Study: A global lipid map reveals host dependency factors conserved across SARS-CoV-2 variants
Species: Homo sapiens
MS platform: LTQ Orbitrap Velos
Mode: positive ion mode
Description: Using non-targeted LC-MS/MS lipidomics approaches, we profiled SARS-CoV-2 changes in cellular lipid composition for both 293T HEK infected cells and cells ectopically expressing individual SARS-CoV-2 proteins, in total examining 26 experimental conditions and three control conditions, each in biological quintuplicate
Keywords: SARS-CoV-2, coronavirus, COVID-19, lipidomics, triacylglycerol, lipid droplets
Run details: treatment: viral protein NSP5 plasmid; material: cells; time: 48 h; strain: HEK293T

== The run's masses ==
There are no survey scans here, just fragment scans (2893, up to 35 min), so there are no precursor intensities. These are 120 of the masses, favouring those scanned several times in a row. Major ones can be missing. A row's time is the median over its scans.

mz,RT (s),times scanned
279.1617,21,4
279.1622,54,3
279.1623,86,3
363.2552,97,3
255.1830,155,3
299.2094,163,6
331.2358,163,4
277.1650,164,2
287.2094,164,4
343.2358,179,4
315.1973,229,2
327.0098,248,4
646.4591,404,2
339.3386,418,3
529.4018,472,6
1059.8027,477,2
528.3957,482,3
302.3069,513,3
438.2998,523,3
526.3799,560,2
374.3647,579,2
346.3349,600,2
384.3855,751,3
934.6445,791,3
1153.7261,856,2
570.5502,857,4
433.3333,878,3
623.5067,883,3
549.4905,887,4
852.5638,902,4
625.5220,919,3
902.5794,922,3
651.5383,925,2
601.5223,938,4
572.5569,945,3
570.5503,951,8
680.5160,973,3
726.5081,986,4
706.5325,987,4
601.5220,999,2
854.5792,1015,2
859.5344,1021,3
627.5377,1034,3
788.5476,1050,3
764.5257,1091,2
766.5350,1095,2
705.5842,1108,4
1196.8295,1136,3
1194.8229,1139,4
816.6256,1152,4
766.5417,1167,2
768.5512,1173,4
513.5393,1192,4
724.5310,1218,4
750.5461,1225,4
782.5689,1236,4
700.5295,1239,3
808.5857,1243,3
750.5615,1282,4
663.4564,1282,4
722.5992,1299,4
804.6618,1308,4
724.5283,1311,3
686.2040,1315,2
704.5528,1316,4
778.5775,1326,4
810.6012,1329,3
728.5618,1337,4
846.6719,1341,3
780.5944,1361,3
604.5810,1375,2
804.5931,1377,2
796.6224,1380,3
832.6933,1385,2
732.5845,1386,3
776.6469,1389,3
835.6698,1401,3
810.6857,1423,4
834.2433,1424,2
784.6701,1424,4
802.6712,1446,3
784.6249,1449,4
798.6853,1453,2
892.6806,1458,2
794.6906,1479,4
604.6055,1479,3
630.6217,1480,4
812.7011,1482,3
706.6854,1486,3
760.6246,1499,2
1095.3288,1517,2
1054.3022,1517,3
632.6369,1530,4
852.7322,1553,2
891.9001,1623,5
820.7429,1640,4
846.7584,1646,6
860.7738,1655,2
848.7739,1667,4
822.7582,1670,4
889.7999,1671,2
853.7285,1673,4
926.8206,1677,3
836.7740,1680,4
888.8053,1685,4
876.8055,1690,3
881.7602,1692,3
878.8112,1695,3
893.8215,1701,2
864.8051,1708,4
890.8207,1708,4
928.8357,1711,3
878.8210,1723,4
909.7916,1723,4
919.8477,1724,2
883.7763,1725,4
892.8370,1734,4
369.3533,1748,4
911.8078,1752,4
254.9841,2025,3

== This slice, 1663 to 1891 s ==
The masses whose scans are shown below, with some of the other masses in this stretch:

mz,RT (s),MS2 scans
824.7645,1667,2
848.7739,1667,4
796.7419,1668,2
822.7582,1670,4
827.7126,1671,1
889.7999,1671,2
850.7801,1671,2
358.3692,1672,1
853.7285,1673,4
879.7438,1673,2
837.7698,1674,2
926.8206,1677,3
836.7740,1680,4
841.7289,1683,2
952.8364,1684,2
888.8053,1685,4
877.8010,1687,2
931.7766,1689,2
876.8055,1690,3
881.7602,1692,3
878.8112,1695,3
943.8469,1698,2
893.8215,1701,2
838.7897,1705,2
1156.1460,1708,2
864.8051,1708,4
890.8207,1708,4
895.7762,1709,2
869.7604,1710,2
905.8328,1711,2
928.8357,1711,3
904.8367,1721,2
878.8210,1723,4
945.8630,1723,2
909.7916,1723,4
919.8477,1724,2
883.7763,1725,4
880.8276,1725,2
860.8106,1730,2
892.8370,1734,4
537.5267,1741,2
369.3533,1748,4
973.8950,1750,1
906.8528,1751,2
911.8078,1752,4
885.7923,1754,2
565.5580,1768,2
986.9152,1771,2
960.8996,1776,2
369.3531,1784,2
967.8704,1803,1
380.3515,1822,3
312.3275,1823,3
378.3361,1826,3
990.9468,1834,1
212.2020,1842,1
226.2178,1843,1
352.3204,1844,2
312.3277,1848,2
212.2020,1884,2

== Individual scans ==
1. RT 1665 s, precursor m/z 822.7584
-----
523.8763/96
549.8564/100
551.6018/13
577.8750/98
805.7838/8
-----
Best ion formula, uncertain: C51H100NO6+. A better scan would help confirm this. Some main peaks are unassigned, so the spectrum may be mixed.

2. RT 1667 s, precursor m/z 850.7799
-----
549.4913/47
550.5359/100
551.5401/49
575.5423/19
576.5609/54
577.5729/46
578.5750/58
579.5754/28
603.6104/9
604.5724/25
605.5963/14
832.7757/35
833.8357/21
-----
Best ion formula, uncertain: C53H102NO6+. The selected precursor is its M+2 isotope peak.

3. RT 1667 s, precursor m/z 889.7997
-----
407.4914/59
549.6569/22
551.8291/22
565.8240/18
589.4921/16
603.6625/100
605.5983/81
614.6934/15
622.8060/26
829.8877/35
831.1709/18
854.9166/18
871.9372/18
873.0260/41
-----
Best ion formula, uncertain: C55H105N2O6+. Another ion of the same compound would help confirm this.

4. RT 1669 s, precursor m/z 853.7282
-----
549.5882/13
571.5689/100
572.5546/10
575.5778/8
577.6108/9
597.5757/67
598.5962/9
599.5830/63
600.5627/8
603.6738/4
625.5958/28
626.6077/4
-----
Ion formula C53H98NaO6+; adduct and structure open. A better scan would help confirm this.

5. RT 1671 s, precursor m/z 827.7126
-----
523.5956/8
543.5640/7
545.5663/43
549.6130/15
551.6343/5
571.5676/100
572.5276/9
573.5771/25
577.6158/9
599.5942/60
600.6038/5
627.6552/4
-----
C51H96NaO6+; most likely C51H96O6 as [M+Na]+. No structure assigned. Likely class: Glycerolipids. A better scan would help confirm this.
Assigned peaks: 571.5676 C36H75O4+

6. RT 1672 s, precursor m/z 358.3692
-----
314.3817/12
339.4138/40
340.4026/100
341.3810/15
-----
Ion formula C22H48NO2+; adduct and structure open. Some main peaks are unassigned, so the spectrum may be mixed.

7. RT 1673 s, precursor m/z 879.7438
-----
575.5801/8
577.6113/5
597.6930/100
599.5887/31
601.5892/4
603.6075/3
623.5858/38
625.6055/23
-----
Ion formula C55H100NaO6+; adduct and structure open. A better scan would help confirm this.

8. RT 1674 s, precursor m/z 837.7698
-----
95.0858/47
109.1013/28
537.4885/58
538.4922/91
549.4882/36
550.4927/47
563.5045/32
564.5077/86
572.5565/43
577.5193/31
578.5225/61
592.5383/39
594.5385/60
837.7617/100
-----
Best ion formula, uncertain: C51H101N2O6+. Another ion of the same compound would help confirm this.

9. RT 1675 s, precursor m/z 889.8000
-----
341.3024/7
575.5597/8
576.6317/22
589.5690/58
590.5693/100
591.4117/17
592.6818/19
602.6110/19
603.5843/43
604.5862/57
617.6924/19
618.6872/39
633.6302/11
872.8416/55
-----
Best ion formula, uncertain: C55H105N2O6+. Another ion of the same compound would help confirm this.

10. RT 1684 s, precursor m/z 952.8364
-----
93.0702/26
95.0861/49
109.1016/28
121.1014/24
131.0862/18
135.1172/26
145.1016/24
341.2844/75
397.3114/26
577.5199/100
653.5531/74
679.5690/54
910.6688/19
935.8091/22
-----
triacylglycerol; TG 58:6; C61H106O6; [M+NH4]+.
Assigned peaks: 935.8091 C61H107O6+ (NH3 lost) | 679.5690 C45H75O4+ | 653.5531 C43H73O4+ | 577.5199 C37H69O4+ | 397.3114 C27H41O2+ | 341.2844 C24H37O+ | 145.1016 C11H13+ | 135.1172 C10H15+ | 131.0862 C10H11+ | 121.1014 C9H13+ | 109.1016 C8H13+ | 95.0861 C7H11+ | 93.0702 C7H9+

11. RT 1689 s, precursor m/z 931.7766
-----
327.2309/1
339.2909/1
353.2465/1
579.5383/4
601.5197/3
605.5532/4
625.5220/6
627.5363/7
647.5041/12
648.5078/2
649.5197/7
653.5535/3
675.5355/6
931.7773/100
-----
C59H104NaO6+; most likely C59H104O6 as [M+Na]+. No structure assigned. Likely class: Glycerolipids.
Assigned peaks: 931.7773 precursor | 675.5355 C43H72NaO4+ | 649.5197 C41H70NaO4+ | 647.5041 C41H68NaO4+ | 605.5532 C39H73O4+ | 601.5197 C37H70NaO4+ | 579.5383 C37H71O4+ | 353.2465 C22H34NaO2+ | 339.2909 C21H39O3+ | 327.2309 C20H32NaO2+

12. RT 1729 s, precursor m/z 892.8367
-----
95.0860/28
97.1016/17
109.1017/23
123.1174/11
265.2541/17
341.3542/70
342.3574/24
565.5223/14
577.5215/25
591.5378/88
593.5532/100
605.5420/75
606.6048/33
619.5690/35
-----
Ion formula C56H110NO6+; adduct and structure open. Likely class: Glycerolipids.
Assigned peaks: 619.5690 C40H75O4+ | 605.5420 C38H71NO4+• | 593.5532 C38H73O4+ | 591.5378 C38H71O4+ | 577.5215 C37H69O4+ | 565.5223 C36H69O4+ | 265.2541 C18H33O+ | 123.1174 C9H15+ | 109.1017 C8H13+ | 97.1016 C7H13+ | 95.0860 C7H11+

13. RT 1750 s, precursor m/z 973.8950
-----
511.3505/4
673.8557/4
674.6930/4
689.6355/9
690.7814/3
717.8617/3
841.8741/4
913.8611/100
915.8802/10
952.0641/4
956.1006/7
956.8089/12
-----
Ion formula C61H117N2O6+; adduct and structure open. Another ion of the same compound would help confirm this.
Assigned peaks: 915.8802 C60H115O5+ (CH2N2O lost) | 913.8611 C60H113O5+ (CH4N2O lost)

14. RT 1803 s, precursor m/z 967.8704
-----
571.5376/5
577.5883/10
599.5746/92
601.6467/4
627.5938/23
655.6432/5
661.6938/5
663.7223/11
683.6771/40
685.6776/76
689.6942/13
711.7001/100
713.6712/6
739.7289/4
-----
Best ion formula, uncertain: C61H116NaO6+.
Assigned peaks: 713.6712 C44H89O6+ | 711.7001 C47H92NaO2+ | 655.6432 C45H83O2+ | 627.5938 C39H79O5+ | 599.5746 C39H76NaO2+

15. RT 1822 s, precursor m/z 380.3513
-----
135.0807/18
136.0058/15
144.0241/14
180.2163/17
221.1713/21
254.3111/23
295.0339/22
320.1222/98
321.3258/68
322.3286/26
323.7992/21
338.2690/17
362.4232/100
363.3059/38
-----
Best ion formula, uncertain: C22H47NNaO2+. Another ion of the same compound would help confirm this. Some main peaks are unassigned, so the spectrum may be mixed.

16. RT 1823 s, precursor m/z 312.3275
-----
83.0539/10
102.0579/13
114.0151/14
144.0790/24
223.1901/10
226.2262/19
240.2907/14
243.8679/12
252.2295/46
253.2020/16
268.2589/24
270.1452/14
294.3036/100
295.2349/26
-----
Ion formula C20H42NO+; adduct and structure open. A better scan would help confirm this. Some main peaks are unassigned, so the spectrum may be mixed.

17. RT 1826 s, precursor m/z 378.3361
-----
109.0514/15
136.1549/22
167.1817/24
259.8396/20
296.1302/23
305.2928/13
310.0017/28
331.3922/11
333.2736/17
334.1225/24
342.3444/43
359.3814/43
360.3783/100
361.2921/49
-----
Ion formula C22H45NNaO2+; adduct and structure open. Another ion of the same compound would help confirm this. Some main peaks are unassigned, so the spectrum may be mixed.

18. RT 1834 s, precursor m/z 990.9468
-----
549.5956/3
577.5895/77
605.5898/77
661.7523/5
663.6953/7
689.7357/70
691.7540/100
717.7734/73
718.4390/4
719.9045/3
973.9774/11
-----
Best ion formula, uncertain: C63H124NO6+.

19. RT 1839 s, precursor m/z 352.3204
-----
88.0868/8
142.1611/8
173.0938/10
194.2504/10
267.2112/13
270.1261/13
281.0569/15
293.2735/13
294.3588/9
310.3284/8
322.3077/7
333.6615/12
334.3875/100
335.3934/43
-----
Best ion formula, uncertain: C20H43NNaO2+. Another ion of the same compound would help confirm this. Some main peaks are unassigned, so the spectrum may be mixed.

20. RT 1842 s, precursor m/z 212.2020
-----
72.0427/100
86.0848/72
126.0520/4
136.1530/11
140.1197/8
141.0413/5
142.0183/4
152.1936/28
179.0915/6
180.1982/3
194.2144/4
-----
Best ion formula, uncertain: C13H26NO+. A better scan would help confirm this. Some main peaks are unassigned, so the spectrum may be mixed.

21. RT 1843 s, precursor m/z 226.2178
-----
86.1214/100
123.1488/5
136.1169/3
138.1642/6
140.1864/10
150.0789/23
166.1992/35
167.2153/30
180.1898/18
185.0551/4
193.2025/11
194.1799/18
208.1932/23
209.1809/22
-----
Best ion formula, uncertain: C14H28NO+. A better scan would help confirm this. Some main peaks are unassigned, so the spectrum may be mixed.

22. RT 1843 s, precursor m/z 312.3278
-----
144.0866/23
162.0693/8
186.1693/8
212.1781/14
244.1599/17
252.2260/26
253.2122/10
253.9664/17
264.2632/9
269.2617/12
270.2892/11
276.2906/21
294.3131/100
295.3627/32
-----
Best ion formula, uncertain: C20H42NO+. A better scan would help confirm this. Some main peaks are unassigned, so the spectrum may be mixed.

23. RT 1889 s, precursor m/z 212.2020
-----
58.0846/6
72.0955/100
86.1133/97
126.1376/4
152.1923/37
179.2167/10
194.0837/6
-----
Ion formula C13H26NO+; adduct and structure open. A better scan would help confirm this. Some main peaks are unassigned, so the spectrum may be mixed.

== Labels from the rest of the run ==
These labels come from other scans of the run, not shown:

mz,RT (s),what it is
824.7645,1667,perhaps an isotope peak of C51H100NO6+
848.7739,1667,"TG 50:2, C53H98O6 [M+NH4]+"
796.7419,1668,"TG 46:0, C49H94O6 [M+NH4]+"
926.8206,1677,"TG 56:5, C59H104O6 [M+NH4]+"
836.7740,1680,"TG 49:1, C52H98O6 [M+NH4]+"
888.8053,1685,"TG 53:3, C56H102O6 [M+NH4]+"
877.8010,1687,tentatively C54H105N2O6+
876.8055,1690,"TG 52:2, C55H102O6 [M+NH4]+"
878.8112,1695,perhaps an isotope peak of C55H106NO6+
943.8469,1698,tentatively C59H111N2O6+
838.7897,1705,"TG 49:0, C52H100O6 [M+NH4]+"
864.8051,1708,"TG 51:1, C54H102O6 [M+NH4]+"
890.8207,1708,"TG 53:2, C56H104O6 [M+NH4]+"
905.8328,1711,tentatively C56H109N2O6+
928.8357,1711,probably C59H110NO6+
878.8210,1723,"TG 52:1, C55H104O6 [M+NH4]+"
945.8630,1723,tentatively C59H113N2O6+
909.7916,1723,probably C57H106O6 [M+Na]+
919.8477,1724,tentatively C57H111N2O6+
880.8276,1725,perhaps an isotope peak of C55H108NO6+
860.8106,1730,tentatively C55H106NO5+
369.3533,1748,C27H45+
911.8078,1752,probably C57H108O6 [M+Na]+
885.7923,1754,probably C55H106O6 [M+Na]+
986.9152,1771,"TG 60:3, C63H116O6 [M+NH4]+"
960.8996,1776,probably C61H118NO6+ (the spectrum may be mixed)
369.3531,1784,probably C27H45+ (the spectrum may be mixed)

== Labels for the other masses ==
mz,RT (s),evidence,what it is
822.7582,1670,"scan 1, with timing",probably [M+NH4]+ of the molecule that gives 827.7126 (C51H96O6)
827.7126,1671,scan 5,probably C51H96O6 [M+Na]+
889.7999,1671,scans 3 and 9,tentatively C55H105N2O6+
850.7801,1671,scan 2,perhaps an isotope peak of C53H102NO6+
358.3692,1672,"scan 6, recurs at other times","probably C22H48NO2+ (the spectrum may be mixed) (perhaps background, or a peak's tail)"
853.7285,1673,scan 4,probably C53H98NaO6+
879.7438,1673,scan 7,probably C55H100NaO6+
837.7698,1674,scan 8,tentatively C51H101N2O6+
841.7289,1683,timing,probably [M+Na]+ of the molecule that gives 836.7740 (TG 49:1)
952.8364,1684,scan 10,"TG 58:6, C61H106O6 [M+NH4]+"
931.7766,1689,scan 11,probably C59H104O6 [M+Na]+
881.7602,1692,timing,probably [M+Na]+ of the molecule that gives 876.8055 (TG 52:2)
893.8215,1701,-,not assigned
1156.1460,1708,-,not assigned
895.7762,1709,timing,probably [M+Na]+ of the molecule that gives 890.8207 (TG 53:2)
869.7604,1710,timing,probably [M+Na]+ of the molecule that gives 864.8051 (TG 51:1)
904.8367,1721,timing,probably [M+NH4]+ of the molecule that gives 909.7916 (C57H106O6)
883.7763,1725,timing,probably [M+Na]+ of the molecule that gives 878.8210 (TG 52:1)
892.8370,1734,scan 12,C56H110NO6+
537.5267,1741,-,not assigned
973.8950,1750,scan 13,probably C61H117N2O6+
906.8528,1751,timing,probably [M+NH4]+ of the molecule that gives 911.8078 (C57H108O6)
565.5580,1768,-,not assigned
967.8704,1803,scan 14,tentatively C61H116NaO6+
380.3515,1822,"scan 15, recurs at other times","tentatively C22H47NNaO2+ (the spectrum may be mixed) (perhaps background, or a peak's tail)"
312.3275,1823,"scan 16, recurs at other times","probably C20H42NO+ (the spectrum may be mixed) (perhaps background, or a peak's tail)"
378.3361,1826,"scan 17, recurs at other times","probably C22H45NNaO2+ (the spectrum may be mixed) (perhaps background, or a peak's tail)"
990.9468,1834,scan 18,tentatively C63H124NO6+
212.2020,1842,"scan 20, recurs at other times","tentatively C13H26NO+ (the spectrum may be mixed) (perhaps background, or a peak's tail)"
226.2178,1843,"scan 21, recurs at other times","tentatively C14H28NO+ (the spectrum may be mixed) (perhaps background, or a peak's tail)"
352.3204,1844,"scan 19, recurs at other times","tentatively C20H43NNaO2+ (the spectrum may be mixed) (perhaps background, or a peak's tail)"
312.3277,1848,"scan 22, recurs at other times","tentatively C20H42NO+ (the spectrum may be mixed) (perhaps background, or a peak's tail)"
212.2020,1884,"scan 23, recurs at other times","probably C13H26NO+ (the spectrum may be mixed) (perhaps background, or a peak's tail)"

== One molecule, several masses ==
- At 1671 s, 2 masses probably come from one molecule, C51H96O6: 827.7126 [M+Na]+ and 822.7582 [M+NH4]+.
- At 1680 s, 2 masses probably come from one molecule, TG 49:1 (C52H98O6): 836.7740 [M+NH4]+ and 841.7289 [M+Na]+.
- At 1690 s, 2 masses probably come from one molecule, TG 52:2 (C55H102O6): 876.8055 [M+NH4]+ and 881.7602 [M+Na]+.
- At 1708 s, 2 masses probably come from one molecule, TG 51:1 (C54H102O6): 864.8051 [M+NH4]+ and 869.7604 [M+Na]+.
- At 1708 s, 2 masses probably come from one molecule, TG 53:2 (C56H104O6): 890.8207 [M+NH4]+ and 895.7762 [M+Na]+.
- At 1723 s, 2 masses probably come from one molecule, TG 52:1 (C55H104O6): 878.8210 [M+NH4]+ and 883.7763 [M+Na]+.
- At 1723 s, 2 masses probably come from one molecule, C57H106O6: 909.7916 [M+Na]+ and 904.8367 [M+NH4]+.
- At 1752 s, 2 masses probably come from one molecule, C57H108O6: 911.8078 [M+Na]+ and 906.8528 [M+NH4]+.